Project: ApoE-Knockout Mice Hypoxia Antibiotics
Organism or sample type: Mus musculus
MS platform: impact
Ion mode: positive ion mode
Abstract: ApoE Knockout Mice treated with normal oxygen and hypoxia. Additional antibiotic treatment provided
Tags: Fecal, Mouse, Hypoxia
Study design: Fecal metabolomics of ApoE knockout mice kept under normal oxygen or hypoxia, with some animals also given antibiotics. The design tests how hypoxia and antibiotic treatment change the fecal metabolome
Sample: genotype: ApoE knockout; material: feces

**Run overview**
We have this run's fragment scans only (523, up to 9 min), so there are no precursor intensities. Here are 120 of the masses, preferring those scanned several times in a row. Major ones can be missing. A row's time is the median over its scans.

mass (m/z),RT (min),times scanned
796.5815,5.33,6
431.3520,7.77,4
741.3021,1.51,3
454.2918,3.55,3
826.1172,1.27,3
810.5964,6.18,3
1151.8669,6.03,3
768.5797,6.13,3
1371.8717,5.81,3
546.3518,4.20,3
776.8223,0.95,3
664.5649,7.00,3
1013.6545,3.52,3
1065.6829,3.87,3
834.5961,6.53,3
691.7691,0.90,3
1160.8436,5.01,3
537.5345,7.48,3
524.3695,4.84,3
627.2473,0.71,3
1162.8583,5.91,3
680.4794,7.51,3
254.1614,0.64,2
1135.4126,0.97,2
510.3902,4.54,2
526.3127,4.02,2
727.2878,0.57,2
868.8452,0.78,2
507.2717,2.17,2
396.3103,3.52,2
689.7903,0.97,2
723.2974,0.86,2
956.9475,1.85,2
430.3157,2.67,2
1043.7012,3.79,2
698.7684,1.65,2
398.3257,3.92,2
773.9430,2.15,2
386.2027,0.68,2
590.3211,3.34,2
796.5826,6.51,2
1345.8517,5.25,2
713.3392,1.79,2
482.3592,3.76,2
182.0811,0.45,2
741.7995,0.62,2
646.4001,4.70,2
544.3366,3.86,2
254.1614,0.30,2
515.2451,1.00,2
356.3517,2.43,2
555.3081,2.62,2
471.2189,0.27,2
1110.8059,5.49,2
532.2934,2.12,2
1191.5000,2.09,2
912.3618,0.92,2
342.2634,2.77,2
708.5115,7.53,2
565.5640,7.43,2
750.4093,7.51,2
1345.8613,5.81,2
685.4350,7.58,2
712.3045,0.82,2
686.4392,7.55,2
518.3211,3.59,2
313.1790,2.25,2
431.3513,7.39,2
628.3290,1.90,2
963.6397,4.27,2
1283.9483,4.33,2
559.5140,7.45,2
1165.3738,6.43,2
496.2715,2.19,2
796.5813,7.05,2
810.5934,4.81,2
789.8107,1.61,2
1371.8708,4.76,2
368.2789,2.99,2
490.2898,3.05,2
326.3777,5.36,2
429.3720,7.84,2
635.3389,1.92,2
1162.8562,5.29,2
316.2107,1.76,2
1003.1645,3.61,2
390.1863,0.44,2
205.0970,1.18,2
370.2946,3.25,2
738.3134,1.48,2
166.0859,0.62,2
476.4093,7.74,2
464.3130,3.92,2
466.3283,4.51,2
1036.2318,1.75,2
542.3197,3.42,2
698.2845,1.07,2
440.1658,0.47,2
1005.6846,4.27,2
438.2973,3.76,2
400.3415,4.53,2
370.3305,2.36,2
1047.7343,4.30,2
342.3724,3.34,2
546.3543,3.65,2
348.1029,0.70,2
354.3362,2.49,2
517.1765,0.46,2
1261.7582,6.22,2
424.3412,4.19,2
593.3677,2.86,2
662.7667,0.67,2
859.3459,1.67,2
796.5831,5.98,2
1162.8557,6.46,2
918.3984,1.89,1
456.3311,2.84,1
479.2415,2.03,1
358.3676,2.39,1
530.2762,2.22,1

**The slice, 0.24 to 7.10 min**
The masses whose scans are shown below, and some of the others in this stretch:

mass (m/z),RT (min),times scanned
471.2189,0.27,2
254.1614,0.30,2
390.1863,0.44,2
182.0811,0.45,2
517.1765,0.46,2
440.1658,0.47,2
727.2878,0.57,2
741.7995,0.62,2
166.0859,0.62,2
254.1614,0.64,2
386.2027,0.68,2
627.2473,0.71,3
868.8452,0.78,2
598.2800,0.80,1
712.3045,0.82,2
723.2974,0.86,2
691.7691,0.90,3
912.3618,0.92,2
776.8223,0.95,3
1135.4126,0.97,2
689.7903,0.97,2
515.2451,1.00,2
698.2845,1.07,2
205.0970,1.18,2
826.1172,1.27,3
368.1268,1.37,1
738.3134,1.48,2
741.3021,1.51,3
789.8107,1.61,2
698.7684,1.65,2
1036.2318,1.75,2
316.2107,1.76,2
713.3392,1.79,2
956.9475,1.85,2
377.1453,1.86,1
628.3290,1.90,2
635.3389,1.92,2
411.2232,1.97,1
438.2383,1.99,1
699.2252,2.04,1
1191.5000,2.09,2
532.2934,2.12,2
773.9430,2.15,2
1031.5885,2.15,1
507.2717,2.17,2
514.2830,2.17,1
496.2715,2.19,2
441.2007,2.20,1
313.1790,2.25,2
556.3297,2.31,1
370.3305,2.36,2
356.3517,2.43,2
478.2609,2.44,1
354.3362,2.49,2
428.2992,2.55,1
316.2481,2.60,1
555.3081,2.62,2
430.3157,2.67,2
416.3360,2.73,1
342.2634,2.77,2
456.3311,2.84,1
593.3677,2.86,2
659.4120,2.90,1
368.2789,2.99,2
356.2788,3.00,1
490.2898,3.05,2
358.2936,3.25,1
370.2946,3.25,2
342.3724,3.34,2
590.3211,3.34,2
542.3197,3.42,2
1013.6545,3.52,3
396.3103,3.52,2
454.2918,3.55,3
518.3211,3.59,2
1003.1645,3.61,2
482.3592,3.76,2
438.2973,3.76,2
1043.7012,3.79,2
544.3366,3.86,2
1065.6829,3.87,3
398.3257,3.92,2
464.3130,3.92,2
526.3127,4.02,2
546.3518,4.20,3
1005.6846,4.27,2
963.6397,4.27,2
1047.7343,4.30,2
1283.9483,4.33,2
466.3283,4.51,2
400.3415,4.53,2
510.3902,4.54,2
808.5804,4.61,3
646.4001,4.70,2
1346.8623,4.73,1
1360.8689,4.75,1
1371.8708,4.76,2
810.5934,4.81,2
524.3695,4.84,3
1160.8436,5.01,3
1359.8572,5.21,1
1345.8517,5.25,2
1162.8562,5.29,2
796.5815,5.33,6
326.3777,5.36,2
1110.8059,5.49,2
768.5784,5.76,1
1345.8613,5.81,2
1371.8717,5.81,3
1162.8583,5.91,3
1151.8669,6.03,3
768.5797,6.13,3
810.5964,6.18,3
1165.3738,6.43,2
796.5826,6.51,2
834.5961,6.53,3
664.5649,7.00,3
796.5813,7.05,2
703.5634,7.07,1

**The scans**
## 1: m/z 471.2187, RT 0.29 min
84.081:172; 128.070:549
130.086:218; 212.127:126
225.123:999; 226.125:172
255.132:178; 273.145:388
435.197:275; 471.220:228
The ion is C18H35N2O12+.
Peak formulas, by exact mass:
- 84.081 = C5H10N+
- 128.070 = C6H10NO2+
- 130.086 = C6H12NO2+
- 212.127 = C11H18NO3+
- 225.123 = C11H17N2O3+
- 255.132 = C12H19N2O4+
- 273.145 = C12H21N2O5+
- 435.197 = C18H31N2O10+ loss of 2 H2O
- 471.220 = C18H35N2O12+ (precursor)

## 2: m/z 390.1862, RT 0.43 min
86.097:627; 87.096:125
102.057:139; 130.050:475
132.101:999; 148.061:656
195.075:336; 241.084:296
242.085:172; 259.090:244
Ion C16H28N3O8+, likely [M+H]+ of C16H27N3O8; structure open.
Chance of each structure for C16H27N3O8 [M+H]+:
- Glu-Glu-Ile, CCC(C)C(NC(=O)C(CCC(=O)O)NC(=O)C(N)CCC(=O)O)C(=O)O, p=13%
- Glu-Glu-Leu, CC(C)CC(NC(=O)C(CCC(=O)O)NC(=O)C(N)CCC(=O)O)C(=O)O, p=9%
- not listed, p=78%
Peak formulas, by exact mass:
- 86.097 = C5H12N+
- 130.050 = C5H8NO3+
- 132.101 = C6H14NO2+
- 148.061 = C5H10NO4+
- 241.084 = C13H11N3O2+•
- 242.085 = C7H16NO8+

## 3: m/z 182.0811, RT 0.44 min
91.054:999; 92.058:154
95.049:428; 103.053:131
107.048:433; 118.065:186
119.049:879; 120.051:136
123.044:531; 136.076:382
Level 3: C9H11NO3 | [M+H]+ | Tyrosine or isomer | NC(Cc1ccc(O)cc1)C(=O)O. (Carboxylic acids and derivatives).
Peak formulas, by exact mass:
- 91.054 = C7H7+ loss of C2H5NO3
- 95.049 = C6H7O+ loss of C3H5NO2
- 107.048 = C7H7O+ loss of C2H5NO2
- 119.049 = C8H7O+ loss of CH5NO2
- 123.044 = C7H7O2+ loss of C2H5NO
- 136.076 = C8H10NO+ loss of CH2O2

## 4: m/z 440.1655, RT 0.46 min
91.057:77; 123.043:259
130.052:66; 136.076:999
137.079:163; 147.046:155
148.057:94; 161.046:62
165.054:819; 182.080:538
Ion C19H26N3O9+, likely [M+H]+ of C19H25N3O9; structure open. Class: Carboxylic acids and derivatives.
Peak formulas, by exact mass:
- 123.043 = C7H7O2+
- 136.076 = C8H10NO+
- 165.054 = C9H9O3+
- 182.080 = C9H12NO3+

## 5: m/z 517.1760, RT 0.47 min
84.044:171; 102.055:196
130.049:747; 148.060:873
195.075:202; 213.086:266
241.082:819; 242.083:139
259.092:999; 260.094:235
The ion is C20H29N4O12+. Class: Carboxylic acids and derivatives.
Peak formulas, by exact mass:
- 84.044 = C4H6NO+
- 102.055 = C4H8NO2+
- 130.049 = C5H8NO3+
- 148.060 = C5H10NO4+
- 213.086 = C9H13N2O4+
- 241.082 = C10H13N2O5+
- 259.092 = C10H15N2O6+

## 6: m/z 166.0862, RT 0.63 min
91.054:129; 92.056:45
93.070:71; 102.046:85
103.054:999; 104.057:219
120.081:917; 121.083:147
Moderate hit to Phenylalanine, NC(Cc1ccccc1)C(=O)O; C9H11NO2 as [M+H]+. The formula is firmer than the structure. Compound class: Carboxylic acids and derivatives.
Peak formulas, by exact mass:
- 91.054 = C7H7+ loss of C2H5NO2
- 93.070 = C7H9+ loss of C2H3NO2
- 103.054 = C8H7+ loss of CH5NO2
- 120.081 = C8H10N+ loss of CH2O2

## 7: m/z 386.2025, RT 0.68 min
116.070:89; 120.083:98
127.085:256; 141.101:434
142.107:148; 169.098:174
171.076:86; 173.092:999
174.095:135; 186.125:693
Ion C16H28N5O6+, likely [M+H]+ of C16H27N5O6; structure open.
Chance of each structure for C16H27N5O6 [M+H]+:
- CC(C)C(NC(=O)C(N)CC(N)=O)C(=O)N1CCCC1C(=O)NCC(=O)O (in silico), p=18%
- not listed, p=82%
Peak formulas, by exact mass:
- 116.070 = C5H10NO2+
- 141.101 = C7H13N2O+
- 169.098 = C8H13N2O2+
- 171.076 = C7H11N2O3+
- 173.092 = C7H13N2O3+

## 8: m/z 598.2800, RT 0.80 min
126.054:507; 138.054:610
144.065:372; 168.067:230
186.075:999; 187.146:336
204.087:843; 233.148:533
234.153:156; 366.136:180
Ion C24H44N3O14+, likely [M+H]+ of C24H43N3O14; structure open. Class: Organooxygen compounds.
Chance of each structure for C24H43N3O14 [M+H]+:
- CCC(C)C(NC(=O)C(N)C(C)OC1OC(CO)C(O)C(OC2OC(CO)C(O)C(O)C2O)C1NC(C)=O)C(=O)O (in silico), p=8%
- CC(=O)NC1C(OC(C)C(N)C(=O)NC(CC(C)C)C(=O)O)OC(CO)C(O)C1OC1OC(CO)C(O)C(O)C1O (in silico), p=4%
- not listed, p=88%
Peak formulas, by exact mass:
- 126.054 = C6H8NO2+
- 138.054 = C7H8NO2+
- 144.065 = C6H10NO3+
- 186.075 = C8H12NO4+
- 204.087 = C8H14NO5+
- 233.148 = C10H21N2O4+
- 366.136 = C9H24N3O12+

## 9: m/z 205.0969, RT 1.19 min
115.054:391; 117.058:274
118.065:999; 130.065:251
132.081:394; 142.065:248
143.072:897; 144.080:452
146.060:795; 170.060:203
C11H12N2O2, seen as [M+H]+. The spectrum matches Tryptophan, NC(Cc1c[nH]c2ccccc12)C(=O)O (MSI level 2). (Organoheterocyclic compounds > Indoles and derivatives).
Peak formulas, by exact mass:
- 115.054 = C9H7+ loss of C2H6N2O2
- 118.065 = C8H8N+ loss of C3H5NO2
- 130.065 = C9H8N+ indolylmethyl (quinolinium)
- 132.081 = C9H10N+ loss of C2H3NO2
- 142.065 = C10H8N+ loss of CH5NO2
- 143.072 = C10H9N+•
- 144.080 = C10H10N+ loss of CH3NO2
- 146.060 = C9H8NO+ loss of C2H5NO
- 170.060 = C11H8NO+ loss of H2O + NH3

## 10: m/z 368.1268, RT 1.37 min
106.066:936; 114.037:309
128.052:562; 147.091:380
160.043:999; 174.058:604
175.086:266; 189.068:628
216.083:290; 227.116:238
Ion C16H22N3O5S+, likely [M+H]+ of C16H21N3O5S; structure open. Class: Carboxylic acids and derivatives.
Chance of each structure for C16H21N3O5S [M+H]+:
- CC1(C)SC(C(NC(=O)C(N)c2ccccc2)C(=O)O)NC1C(=O)O, p=48%
- not listed, p=52%
Peak formulas, by exact mass:
- 106.066 = C7H8N+
- 114.037 = C5H8NS+
- 128.052 = C6H10NS+
- 147.091 = C9H11N2+
- 160.043 = C6H10NO2S+
- 174.058 = C7H12NO2S+
- 175.086 = C10H11N2O+
- 216.083 = C13H14NS+
- 227.116 = C14H15N2O+

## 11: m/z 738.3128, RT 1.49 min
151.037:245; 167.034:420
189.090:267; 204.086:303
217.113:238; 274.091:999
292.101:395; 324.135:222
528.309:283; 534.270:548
Ranked ion formulas (unconfirmed): C34H53NNaO13S+ 0.11. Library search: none.

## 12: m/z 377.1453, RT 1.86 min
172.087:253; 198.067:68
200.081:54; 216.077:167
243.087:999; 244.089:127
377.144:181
Tentative: Riboflavin (C17H20N4O6, [M+H]+), Cc1cc2nc3c(=O)[nH]c(=O)nc-3n(CC(O)C(O)C(O)CO)c2cc1C, or a close isomer. Belongs to Organoheterocyclic compounds / Pteridines and derivatives.
Peak formulas, by exact mass:
- 172.087 = C10H10N3+
- 200.081 = C11H10N3O+
- 216.077 = C11H10N3O2+
- 243.087 = C12H11N4O2+
- 377.144 = C17H21N4O6+ (precursor)

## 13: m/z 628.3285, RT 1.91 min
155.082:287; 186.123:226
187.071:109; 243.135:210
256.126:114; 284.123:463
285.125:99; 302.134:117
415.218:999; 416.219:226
Ion C27H46N7O10+, likely [M+H]+ of C27H45N7O10; structure open.
Chance of each structure for C27H45N7O10 [M+H]+:
- CCC(C)C(NC(=O)C(CCC(=O)O)NC(=O)CNC(=O)C1CCCN1C(=O)C(NC(=O)C(N)CC(N)=O)C(C)C)C(=O)O (in silico), p=8%
- CC(C)CC(NC(=O)C(CCC(=O)O)NC(=O)CNC(=O)C1CCCN1C(=O)C(NC(=O)C(N)CC(N)=O)C(C)C)C(=O)O (in silico), p=3%
- not listed, p=89%
Peak formulas, by exact mass:
- 155.082 = C7H11N2O2+
- 186.123 = C8H16N3O2+
- 187.071 = C7H11N2O4+
- 243.135 = C12H15N6+
- 256.126 = C6H18N5O6+
- 284.123 = C12H18N3O5+
- 302.134 = C12H20N3O6+
- 415.218 = C18H31N4O7+

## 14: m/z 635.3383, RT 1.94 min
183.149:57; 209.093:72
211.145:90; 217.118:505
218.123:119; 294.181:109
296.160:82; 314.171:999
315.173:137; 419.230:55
Ion C30H47N6O9+, likely [M+H]+ of C30H46N6O9; structure open.
Chance of each structure for C30H46N6O9 [M+H]+:
- CC(C)CC(NC(=O)C1CCCN1C(=O)C1CCC(=O)N1)C(=O)N1CCCC1C(=O)N1CCCC1C(=O)NC(C(=O)O)C(C)O (in silico), p=13%
- CCC(C)C(NC(=O)C1CCCN1C(=O)C1CCC(=O)N1)C(=O)N1CCCC1C(=O)N1CCCC1C(=O)NC(C(=O)O)C(C)O (in silico), p=3%
- not listed, p=84%
Peak formulas, by exact mass:
- 183.149 = C10H19N2O+
- 211.145 = C11H19N2O2+
- 217.118 = C9H17N2O4+
- 294.181 = C15H24N3O3+
- 296.160 = C14H22N3O4+
- 314.171 = C14H24N3O5+

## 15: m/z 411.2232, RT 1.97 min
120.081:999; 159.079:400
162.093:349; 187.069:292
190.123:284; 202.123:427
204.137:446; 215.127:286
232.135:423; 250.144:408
Low-mass fragments fit 120.081 C8H10N+. Possible markers: 120.081 (phenylalanine immonium). No confident formula. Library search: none.

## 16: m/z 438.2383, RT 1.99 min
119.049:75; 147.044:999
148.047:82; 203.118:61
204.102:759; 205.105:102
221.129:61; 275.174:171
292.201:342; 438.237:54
Dicoumaroyl Spermidine, C25H31N3O4, [M+H]+, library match (level 2). SMILES O=C(C=Cc1ccc(O)cc1)NCCCCNCCCNC(=O)C=Cc1ccc(O)cc1. Belongs to Benzenoids > Benzene and substituted derivatives.
Peak formulas, by exact mass:
- 119.049 = C8H7O+
- 147.044 = C9H7O2+ coumaroyl acylium
- 203.118 = C12H15N2O+
- 204.102 = C12H14NO2+
- 221.129 = C12H17N2O2+
- 275.174 = C16H23N2O2+
- 292.201 = C16H26N3O2+
- 438.237 = C25H32N3O4+ (precursor)

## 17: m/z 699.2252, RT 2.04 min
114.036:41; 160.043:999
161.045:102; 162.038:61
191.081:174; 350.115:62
The ion is C32H39N6O8S2+. Class: Peptidomimetics.
Peak formulas, by exact mass:
- 114.036 = C5H8NS+
- 160.043 = C6H10NO2S+
- 191.081 = C10H11N2O2+

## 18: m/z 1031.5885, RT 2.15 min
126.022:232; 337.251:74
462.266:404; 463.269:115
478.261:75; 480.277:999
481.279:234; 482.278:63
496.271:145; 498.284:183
The ion is C52H91N2O14S2+. Class: Steroids and steroid derivatives.
Peak formulas, by exact mass:
- 126.022 = C2H8NO3S+
- 462.266 = C26H40NO4S+
- 482.278 = C22H44NO8S+

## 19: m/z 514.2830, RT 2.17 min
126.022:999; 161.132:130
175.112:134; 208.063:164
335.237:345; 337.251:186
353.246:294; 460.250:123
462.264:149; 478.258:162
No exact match. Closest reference: taurohyocholic acid, CC(CCC(=O)NCCS(=O)(=O)O)C1CCC2C3C(O)C(O)C4CC(O)CCC4(C)C3CCC12C ([M+H-H2O]+ 498.2884), shifted by +15.9949 (+O). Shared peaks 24, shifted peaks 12. Ion formula C26H44NO7S+. Reads as an extra oxygen (hydroxylated or oxidized form). The formula is firmer than the structure.
Peak formulas, by exact mass:
- 126.022 = C2H8NO3S+
- 161.132 = C12H17+
- 175.112 = C12H15O+
- 208.063 = C7H14NO4S+
- 335.237 = C24H31O+
- 337.251 = C24H33O+
- 353.246 = C24H33O2+

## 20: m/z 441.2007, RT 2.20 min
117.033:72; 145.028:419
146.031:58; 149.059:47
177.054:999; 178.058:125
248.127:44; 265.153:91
C24H28N2O6, [M+H]+: Diferuloyl putrescine or an isomer (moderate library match). COc1cc(C=CC(=O)NCCCCNC(=O)C=Cc2ccc(O)c(OC)c2)ccc1O. Class: Benzenoids > Phenols.
Peak formulas, by exact mass:
- 117.033 = C8H5O+
- 145.028 = C9H5O2+
- 149.059 = C9H9O2+
- 177.054 = C10H9O3+
- 248.127 = C14H18NO3+
- 265.153 = C14H21N2O3+

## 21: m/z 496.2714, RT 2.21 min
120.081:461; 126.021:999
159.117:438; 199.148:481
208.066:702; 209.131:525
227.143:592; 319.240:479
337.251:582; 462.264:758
The ion is C26H42NO6S+. Class: Steroids and steroid derivatives.
Peak formulas, by exact mass:
- 120.081 = C8H10N+
- 126.021 = C2H8NO3S+
- 159.117 = C12H15+
- 199.148 = C15H19+
- 227.143 = C16H19O+
- 319.240 = C24H31+
- 337.251 = C24H33O+

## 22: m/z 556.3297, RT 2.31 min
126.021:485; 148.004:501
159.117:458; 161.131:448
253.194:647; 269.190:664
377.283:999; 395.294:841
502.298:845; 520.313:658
Ion C29H50NO7S+, likely [M+H]+ of C29H49NO7S; structure open. Class: Steroids and steroid derivatives.
Chance of each structure for C29H49NO7S [M+H]+:
- CC(=CCCC(C)C1CCC2C3C(O)C(O)C4CC(O)CCC4(C)C3CCC12C)C(=O)NCCS(=O)(=O)O (in silico), p=7%
- CC(CCCC(C)C1CCC2C3C(=O)CC4CC(O)CCC4(C)C3CC(O)C12C)C(=O)NCCS(=O)(=O)O (in silico), p=3%
- not listed, p=90%
Peak formulas, by exact mass:
- 159.117 = C12H15+
- 161.131 = C12H17+
- 253.194 = C19H25+
- 269.190 = C19H25O+
- 377.283 = C27H37O+
- 395.294 = C27H39O2+
- 502.298 = C29H44NO4S+ loss of 3 H2O

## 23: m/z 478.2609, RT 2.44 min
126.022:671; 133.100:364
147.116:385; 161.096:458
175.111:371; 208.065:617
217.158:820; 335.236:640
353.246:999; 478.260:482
Ion C26H40NO5S+, likely [M+H]+ of C26H39NO5S; structure open. Class: Steroids and steroid derivatives.
Chance of each structure:
- CC(CCC(=O)NCCS(=O)(=O)O)C1CCC2C3C=CC4=CC(=O)CCC4(C)C3CCC12C as [M+H]+ (in silico), p=17%
- CC(CCC(=O)NCCS(=O)(=O)O)C1CCC2C3C(O)CC4=CC(=O)CCC4(C)C3CCC12C as [M+H-H2O]+, p=6%
- not listed, p=77%
Peak formulas, by exact mass:
- 126.022 = C2H8NO3S+
- 133.100 = C10H13+
- 147.116 = C11H15+
- 161.096 = C11H13O+
- 175.111 = C12H15O+
- 217.158 = C15H21O+
- 335.236 = C24H31O+
- 353.246 = C24H33O2+
- 478.260 = C26H40NO5S+ (precursor)

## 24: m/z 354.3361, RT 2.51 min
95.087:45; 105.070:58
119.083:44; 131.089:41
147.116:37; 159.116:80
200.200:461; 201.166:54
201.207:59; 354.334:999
The ion is C22H44NO2+.
Peak formulas, by exact mass:
- 105.070 = C8H9+
- 147.116 = C11H15+
- 159.116 = C12H15+
- 200.200 = C12H26NO+
- 354.334 = C22H44NO2+ (precursor)

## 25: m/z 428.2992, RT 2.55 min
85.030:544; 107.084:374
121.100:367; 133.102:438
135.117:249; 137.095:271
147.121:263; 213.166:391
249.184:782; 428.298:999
Level 3: CAR 16:2;O2 | C23H41NO6 | [M+H]+.
Peak formulas, by exact mass:
- 121.100 = C9H13+
- 133.102 = C10H13+
- 135.117 = C10H15+
- 137.095 = C9H13O+
- 249.184 = C16H25O2+
- 428.298 = C23H42NO6+ (precursor)

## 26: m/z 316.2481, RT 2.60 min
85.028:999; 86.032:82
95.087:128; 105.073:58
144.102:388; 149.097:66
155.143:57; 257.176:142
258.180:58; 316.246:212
The ion is C17H34NO4+. Class: Fatty Acyls.
Peak formulas, by exact mass:
- 85.028 = C4H5O2+
- 144.102 = C7H14NO2+
- 155.143 = C10H19O+
- 316.246 = C17H34NO4+ (precursor)

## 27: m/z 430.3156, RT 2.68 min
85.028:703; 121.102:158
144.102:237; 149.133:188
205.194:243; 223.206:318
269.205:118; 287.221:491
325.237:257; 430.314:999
Fragments are those of a acylcarnitine. Mass fits CAR 16:1;O2, C23H43NO6, as [M+H]+.
Peak formulas, by exact mass:
- 85.028 = C4H5O2+
- 144.102 = C7H14NO2+
- 149.133 = C11H17+
- 205.194 = C15H25+
- 287.221 = C16H31O4+
- 325.237 = C19H33O4+
- 430.314 = C23H44NO6+ (precursor)

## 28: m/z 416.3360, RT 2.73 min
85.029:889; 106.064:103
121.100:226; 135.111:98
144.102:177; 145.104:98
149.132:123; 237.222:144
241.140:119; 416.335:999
CAR 16:0;O, C23H45NO5, [M+H]+; acylcarnitine by its class-specific fragments. The places of the oxygens and of any double bond are not determined.
Peak formulas, by exact mass:
- 85.029 = C4H5O2+
- 121.100 = C9H13+
- 144.102 = C7H14NO2+
- 149.132 = C11H17+
- 237.222 = C16H29O+
- 416.335 = C23H46NO5+ (precursor)

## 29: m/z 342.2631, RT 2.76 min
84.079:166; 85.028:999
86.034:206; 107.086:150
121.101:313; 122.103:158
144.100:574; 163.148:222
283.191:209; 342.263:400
Level 3: CAR 12:1 | C19H35NO4 | [M+H]+.
Peak formulas, by exact mass:
- 85.028 = C4H5O2+
- 121.101 = C9H13+
- 163.148 = C12H19+
- 283.191 = C16H27O4+ loss of C3H9N
- 342.263 = C19H36NO4+ (precursor)

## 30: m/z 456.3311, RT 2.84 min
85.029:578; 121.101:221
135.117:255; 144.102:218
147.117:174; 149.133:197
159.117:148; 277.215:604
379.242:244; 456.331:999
Fragments are those of a acylcarnitine. Mass fits CAR 18:2;O2, C25H45NO6, as [M+H]+.
Peak formulas, by exact mass:
- 85.029 = C4H5O2+
- 121.101 = C9H13+
- 135.117 = C10H15+
- 144.102 = C7H14NO2+
- 147.117 = C11H15+
- 149.133 = C11H17+
- 159.117 = C12H15+
- 277.215 = C18H29O2+
- 456.331 = C25H46NO6+ (precursor)

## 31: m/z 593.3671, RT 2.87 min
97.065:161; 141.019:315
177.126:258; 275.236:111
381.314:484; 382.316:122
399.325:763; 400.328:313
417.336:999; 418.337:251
Ion C33H53O9+, likely [M+H]+ of C33H52O9; structure open. Class: Steroids and steroid derivatives.
Peak formulas, by exact mass:
- 97.065 = C6H9O+
- 141.019 = C6H5O4+
- 177.126 = C12H17O+
- 275.236 = C19H31O+
- 381.314 = C27H41O+
- 399.325 = C27H43O2+
- 417.336 = C27H45O3+

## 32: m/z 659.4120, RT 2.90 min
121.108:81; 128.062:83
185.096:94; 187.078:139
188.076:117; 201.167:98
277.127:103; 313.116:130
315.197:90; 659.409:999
Formula only (level 4): C30H53F3N10OS, [M+H]+.
Peak formulas, by exact mass:
- 187.078 = C7H9F2N4+
- 201.167 = C12H25S+
- 659.409 = C30H54F3N10OS+ (precursor)

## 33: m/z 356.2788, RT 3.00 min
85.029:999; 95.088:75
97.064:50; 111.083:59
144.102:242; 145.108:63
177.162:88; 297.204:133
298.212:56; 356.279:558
Fragments are those of a acylcarnitine. Mass fits CAR 13:1, C20H37NO4, as [M+H]+.
Peak formulas, by exact mass:
- 85.029 = C4H5O2+
- 97.064 = C6H9O+
- 144.102 = C7H14NO2+
- 297.204 = C17H29O4+ loss of C3H9N
- 356.279 = C20H38NO4+ (precursor)

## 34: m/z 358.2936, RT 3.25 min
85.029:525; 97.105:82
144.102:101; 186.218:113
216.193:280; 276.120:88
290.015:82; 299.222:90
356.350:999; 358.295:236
Level 3: CAR 13:0 | C20H39NO4 | [M+H]+.
Peak formulas, by exact mass:
- 144.102 = C7H14NO2+
- 299.222 = C17H31O4+ loss of C3H9N
- 358.295 = C20H40NO4+ (precursor)

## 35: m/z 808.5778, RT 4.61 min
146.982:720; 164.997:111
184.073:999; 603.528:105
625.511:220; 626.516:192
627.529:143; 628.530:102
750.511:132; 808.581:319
Ion formula probably C46H81NO8P+. The selected precursor is its M+2 isotope peak.

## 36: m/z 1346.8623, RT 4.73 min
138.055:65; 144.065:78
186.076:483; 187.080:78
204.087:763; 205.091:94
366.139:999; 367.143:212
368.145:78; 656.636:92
Low-mass fragments fit 144.065 C6H10NO3+, 138.055 C7H8NO2+. No confident formula. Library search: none.

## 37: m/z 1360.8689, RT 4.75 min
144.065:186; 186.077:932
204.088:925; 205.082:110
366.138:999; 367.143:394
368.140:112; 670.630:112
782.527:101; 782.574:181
Low-mass fragments fit 144.065 C6H10NO3+. No confident formula. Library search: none.

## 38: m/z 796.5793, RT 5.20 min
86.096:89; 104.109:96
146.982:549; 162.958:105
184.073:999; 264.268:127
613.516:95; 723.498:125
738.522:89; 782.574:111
Ion formula probably C45H83NO8P+.
Peak formulas, by exact mass:
- 86.096 = C5H12N+
- 184.073 = C5H15NO4P+
- 264.268 = C18H34N+
- 613.516 = C40H69O4+
- 723.498 = C41H72O8P+ loss of C4H11N

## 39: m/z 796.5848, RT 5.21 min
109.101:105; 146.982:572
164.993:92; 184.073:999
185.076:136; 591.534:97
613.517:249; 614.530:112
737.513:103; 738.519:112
Ion C45H83NO8P+, likely [M+H]+ of C45H82NO8P; structure open. Class: Glycerophospholipids.
Peak formulas, by exact mass:
- 109.101 = C8H13+
- 184.073 = C5H15NO4P+
- 591.534 = C38H71O4+
- 613.517 = C40H69O4+
- 614.530 = C43H68NO+
- 737.513 = C42H74O8P+ loss of C3H9N
- 738.519 = C42H75O8P+•

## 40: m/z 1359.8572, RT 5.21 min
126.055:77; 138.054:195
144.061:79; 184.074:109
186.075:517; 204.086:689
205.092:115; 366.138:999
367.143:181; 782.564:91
Low-mass fragments fit 126.055 C6H8NO2+. No confident formula. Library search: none.

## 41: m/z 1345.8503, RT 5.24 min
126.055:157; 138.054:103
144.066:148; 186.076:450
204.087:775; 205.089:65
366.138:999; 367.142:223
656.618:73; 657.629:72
Low-mass fragments fit 144.066 C6H10NO3+, 126.055 C6H8NO2+. No confident formula. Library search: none.

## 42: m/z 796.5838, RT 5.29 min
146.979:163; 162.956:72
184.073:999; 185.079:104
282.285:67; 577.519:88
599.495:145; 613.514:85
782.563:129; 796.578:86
Ion C45H83NO8P+, likely [M+H]+ of C45H82NO8P; structure open. Class: Glycerophospholipids.
Peak formulas, by exact mass:
- 184.073 = C5H15NO4P+
- 577.519 = C37H69O4+
- 796.578 = C45H83NO8P+ (precursor)

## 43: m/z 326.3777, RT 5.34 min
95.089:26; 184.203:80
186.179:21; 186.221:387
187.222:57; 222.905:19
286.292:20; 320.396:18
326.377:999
[M]+ of C22H48N; probably Didecyl-dimethylammonium, CCCCCCCCCC[N+](C)(C)CCCCCCCCCC or a near isomer. Class: Organonitrogen compounds. This scan alone may not settle the call.
Chance of each structure for C22H48N [M]+:
- Didecyl-dimethylammonium, CCCCCCCCCC[N+](C)(C)CCCCCCCCCC, p=27%
- not listed, p=73%
Peak formulas, by exact mass:
- 186.221 = C12H28N+
- 326.377 = C22H48N+ (precursor)

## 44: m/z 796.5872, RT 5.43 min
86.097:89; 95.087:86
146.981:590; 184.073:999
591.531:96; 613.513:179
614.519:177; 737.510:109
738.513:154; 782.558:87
Ion C45H83NO8P+, likely [M+H]+ of C45H82NO8P; structure open. Class: Glycerophospholipids. This scan alone may not settle the call.
Peak formulas, by exact mass:
- 86.097 = C5H12N+
- 184.073 = C5H15NO4P+
- 591.531 = C38H71O4+
- 737.510 = C42H74O8P+ loss of C3H9N

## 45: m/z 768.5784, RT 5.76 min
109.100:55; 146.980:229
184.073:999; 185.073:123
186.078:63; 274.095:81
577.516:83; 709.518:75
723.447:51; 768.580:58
Ion formula probably C44H81NO7P+. The selected precursor is its M+2 isotope peak.

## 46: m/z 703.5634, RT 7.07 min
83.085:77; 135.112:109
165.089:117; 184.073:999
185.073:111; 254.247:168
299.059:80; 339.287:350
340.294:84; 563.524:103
Low-mass fragments fit 135.112 C5H15N2O2+, 83.085 C6H11+. No confident formula. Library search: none.

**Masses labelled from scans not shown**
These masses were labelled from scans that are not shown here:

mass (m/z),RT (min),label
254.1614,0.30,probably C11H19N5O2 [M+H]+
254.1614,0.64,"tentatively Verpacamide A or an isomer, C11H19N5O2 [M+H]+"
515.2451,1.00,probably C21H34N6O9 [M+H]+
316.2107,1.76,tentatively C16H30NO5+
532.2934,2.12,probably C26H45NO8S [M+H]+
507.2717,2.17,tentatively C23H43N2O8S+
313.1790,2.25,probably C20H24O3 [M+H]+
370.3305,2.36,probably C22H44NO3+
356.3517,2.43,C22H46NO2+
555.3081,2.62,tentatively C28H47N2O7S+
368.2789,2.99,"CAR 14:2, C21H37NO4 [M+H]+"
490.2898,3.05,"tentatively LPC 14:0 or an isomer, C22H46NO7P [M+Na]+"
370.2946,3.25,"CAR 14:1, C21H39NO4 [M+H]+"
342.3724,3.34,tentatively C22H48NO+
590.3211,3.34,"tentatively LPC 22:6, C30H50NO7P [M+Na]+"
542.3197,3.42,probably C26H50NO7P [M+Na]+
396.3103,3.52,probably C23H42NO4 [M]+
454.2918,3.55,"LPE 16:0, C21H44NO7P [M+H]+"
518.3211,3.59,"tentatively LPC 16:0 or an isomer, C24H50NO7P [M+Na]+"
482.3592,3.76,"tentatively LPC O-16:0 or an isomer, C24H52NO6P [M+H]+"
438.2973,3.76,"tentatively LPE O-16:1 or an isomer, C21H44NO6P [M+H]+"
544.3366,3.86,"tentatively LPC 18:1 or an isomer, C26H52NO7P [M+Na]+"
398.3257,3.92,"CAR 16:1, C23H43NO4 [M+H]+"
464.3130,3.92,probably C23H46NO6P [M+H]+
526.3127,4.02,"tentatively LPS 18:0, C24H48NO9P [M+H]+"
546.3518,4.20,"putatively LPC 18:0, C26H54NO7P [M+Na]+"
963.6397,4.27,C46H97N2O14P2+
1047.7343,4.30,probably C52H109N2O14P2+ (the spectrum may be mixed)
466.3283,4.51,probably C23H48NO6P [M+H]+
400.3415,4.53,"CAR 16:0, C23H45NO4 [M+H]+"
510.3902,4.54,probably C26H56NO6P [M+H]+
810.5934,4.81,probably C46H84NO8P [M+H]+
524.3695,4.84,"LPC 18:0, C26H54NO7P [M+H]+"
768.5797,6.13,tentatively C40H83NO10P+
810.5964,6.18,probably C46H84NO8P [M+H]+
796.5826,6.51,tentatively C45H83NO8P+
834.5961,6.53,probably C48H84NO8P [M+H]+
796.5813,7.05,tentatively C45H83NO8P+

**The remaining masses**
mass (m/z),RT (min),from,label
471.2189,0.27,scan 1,C18H35N2O12+
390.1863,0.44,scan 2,probably C16H27N3O8 [M+H]+
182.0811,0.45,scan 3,"tentatively Tyrosine or an isomer, C9H11NO3 [M+H]+"
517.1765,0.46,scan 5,C20H29N4O12+
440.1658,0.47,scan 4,probably C19H25N3O9 [M+H]+
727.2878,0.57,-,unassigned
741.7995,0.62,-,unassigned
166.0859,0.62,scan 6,"tentatively Phenylalanine or an isomer, C9H11NO2 [M+H]+"
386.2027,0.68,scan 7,probably C16H27N5O6 [M+H]+
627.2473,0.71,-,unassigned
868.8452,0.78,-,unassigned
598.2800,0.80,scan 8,probably C24H43N3O14 [M+H]+
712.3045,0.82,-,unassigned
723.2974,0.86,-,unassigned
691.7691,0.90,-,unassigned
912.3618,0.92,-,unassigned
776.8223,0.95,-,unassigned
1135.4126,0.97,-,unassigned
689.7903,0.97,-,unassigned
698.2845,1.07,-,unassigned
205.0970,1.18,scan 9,"putatively Tryptophan, C11H12N2O2 [M+H]+"
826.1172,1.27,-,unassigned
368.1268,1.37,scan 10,probably C16H21N3O5S [M+H]+
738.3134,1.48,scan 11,unassigned
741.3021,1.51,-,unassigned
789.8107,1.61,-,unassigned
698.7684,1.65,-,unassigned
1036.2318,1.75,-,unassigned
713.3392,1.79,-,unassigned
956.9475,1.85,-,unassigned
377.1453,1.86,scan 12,"tentatively Riboflavin or an isomer, C17H20N4O6 [M+H]+"
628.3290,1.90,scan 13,probably C27H45N7O10 [M+H]+
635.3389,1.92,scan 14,probably C30H46N6O9 [M+H]+
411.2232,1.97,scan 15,unassigned
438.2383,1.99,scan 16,"putatively Dicoumaroyl Spermidine, C25H31N3O4 [M+H]+"
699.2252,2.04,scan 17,C32H39N6O8S2+
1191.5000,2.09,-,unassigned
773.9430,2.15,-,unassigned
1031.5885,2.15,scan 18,C52H91N2O14S2+
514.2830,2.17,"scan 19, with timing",probably [M+H-H2O]+ of the molecule that gives 532.2934 (C26H45NO8S)
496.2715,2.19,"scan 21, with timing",probably [M+H-2H2O]+ of the molecule that gives 532.2934 (C26H45NO8S)
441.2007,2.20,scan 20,"tentatively Diferuloyl putrescine or an isomer, C24H28N2O6 [M+H]+"
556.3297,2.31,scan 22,probably C29H49NO7S [M+H]+
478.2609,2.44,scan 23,probably C26H39NO5S [M+H]+
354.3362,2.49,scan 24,C22H44NO2+
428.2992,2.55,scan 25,"CAR 16:2;O2, C23H41NO6 [M+H]+"
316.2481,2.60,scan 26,C17H34NO4+
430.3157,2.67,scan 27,"CAR 16:1;O2, C23H43NO6 [M+H]+"
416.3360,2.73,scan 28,"CAR 16:0;O, C23H45NO5 [M+H]+"
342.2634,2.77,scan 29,"CAR 12:1, C19H35NO4 [M+H]+"
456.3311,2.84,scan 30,"CAR 18:2;O2, C25H45NO6 [M+H]+"
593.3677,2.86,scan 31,probably C33H52O9 [M+H]+
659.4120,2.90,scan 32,probably C30H53F3N10OS [M+H]+
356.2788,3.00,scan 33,"CAR 13:1, C20H37NO4 [M+H]+"
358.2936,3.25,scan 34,"CAR 13:0, C20H39NO4 [M+H]+"
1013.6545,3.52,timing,probably [2M+Na]+ of the molecule that gives 518.3211 (tentatively LPC 16:0 or an isomer)
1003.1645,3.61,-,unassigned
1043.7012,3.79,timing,probably [2M+H]+ of the molecule that gives 544.3366 (tentatively LPC 18:1 or an isomer)
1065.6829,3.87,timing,probably [2M+Na]+ of the molecule that gives 544.3366 (tentatively LPC 18:1 or an isomer)
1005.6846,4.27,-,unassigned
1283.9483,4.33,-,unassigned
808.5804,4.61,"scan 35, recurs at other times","perhaps an isotope peak of C46H81NO8P+ (perhaps background, or a peak's tail)"
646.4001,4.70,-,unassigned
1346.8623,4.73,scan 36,unassigned
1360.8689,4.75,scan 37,unassigned
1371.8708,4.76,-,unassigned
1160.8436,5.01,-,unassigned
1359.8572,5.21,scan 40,unassigned
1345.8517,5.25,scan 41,unassigned
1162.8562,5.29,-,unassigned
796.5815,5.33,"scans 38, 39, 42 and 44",probably C45H82NO8P [M+H]+
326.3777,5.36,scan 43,"likely Didecyl-dimethylammonium or an isomer, C22H48N [M]+, usually a lab contaminant"
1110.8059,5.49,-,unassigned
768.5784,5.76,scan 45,perhaps an isotope peak of C44H81NO7P+
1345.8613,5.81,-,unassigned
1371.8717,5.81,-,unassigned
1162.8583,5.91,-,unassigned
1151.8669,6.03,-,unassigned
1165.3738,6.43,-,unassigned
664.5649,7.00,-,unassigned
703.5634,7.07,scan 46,unassigned

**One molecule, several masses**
- At 2.12 min, 3 masses probably come from one molecule, C26H45NO8S: 532.2934 [M+H]+, 514.2830 [M+H-H2O]+ and 496.2715 [M+H-2H2O]+.
- At 3.59 min, 2 masses probably come from one molecule, tentatively LPC 16:0 or an isomer (C24H50NO7P): 518.3211 [M+Na]+ and 1013.6545 [2M+Na]+.
- At 3.86 min, 3 masses probably come from one molecule, tentatively LPC 18:1 or an isomer (C26H52NO7P): 544.3366 [M+Na]+, 1043.7012 [2M+H]+ and 1065.6829 [2M+Na]+.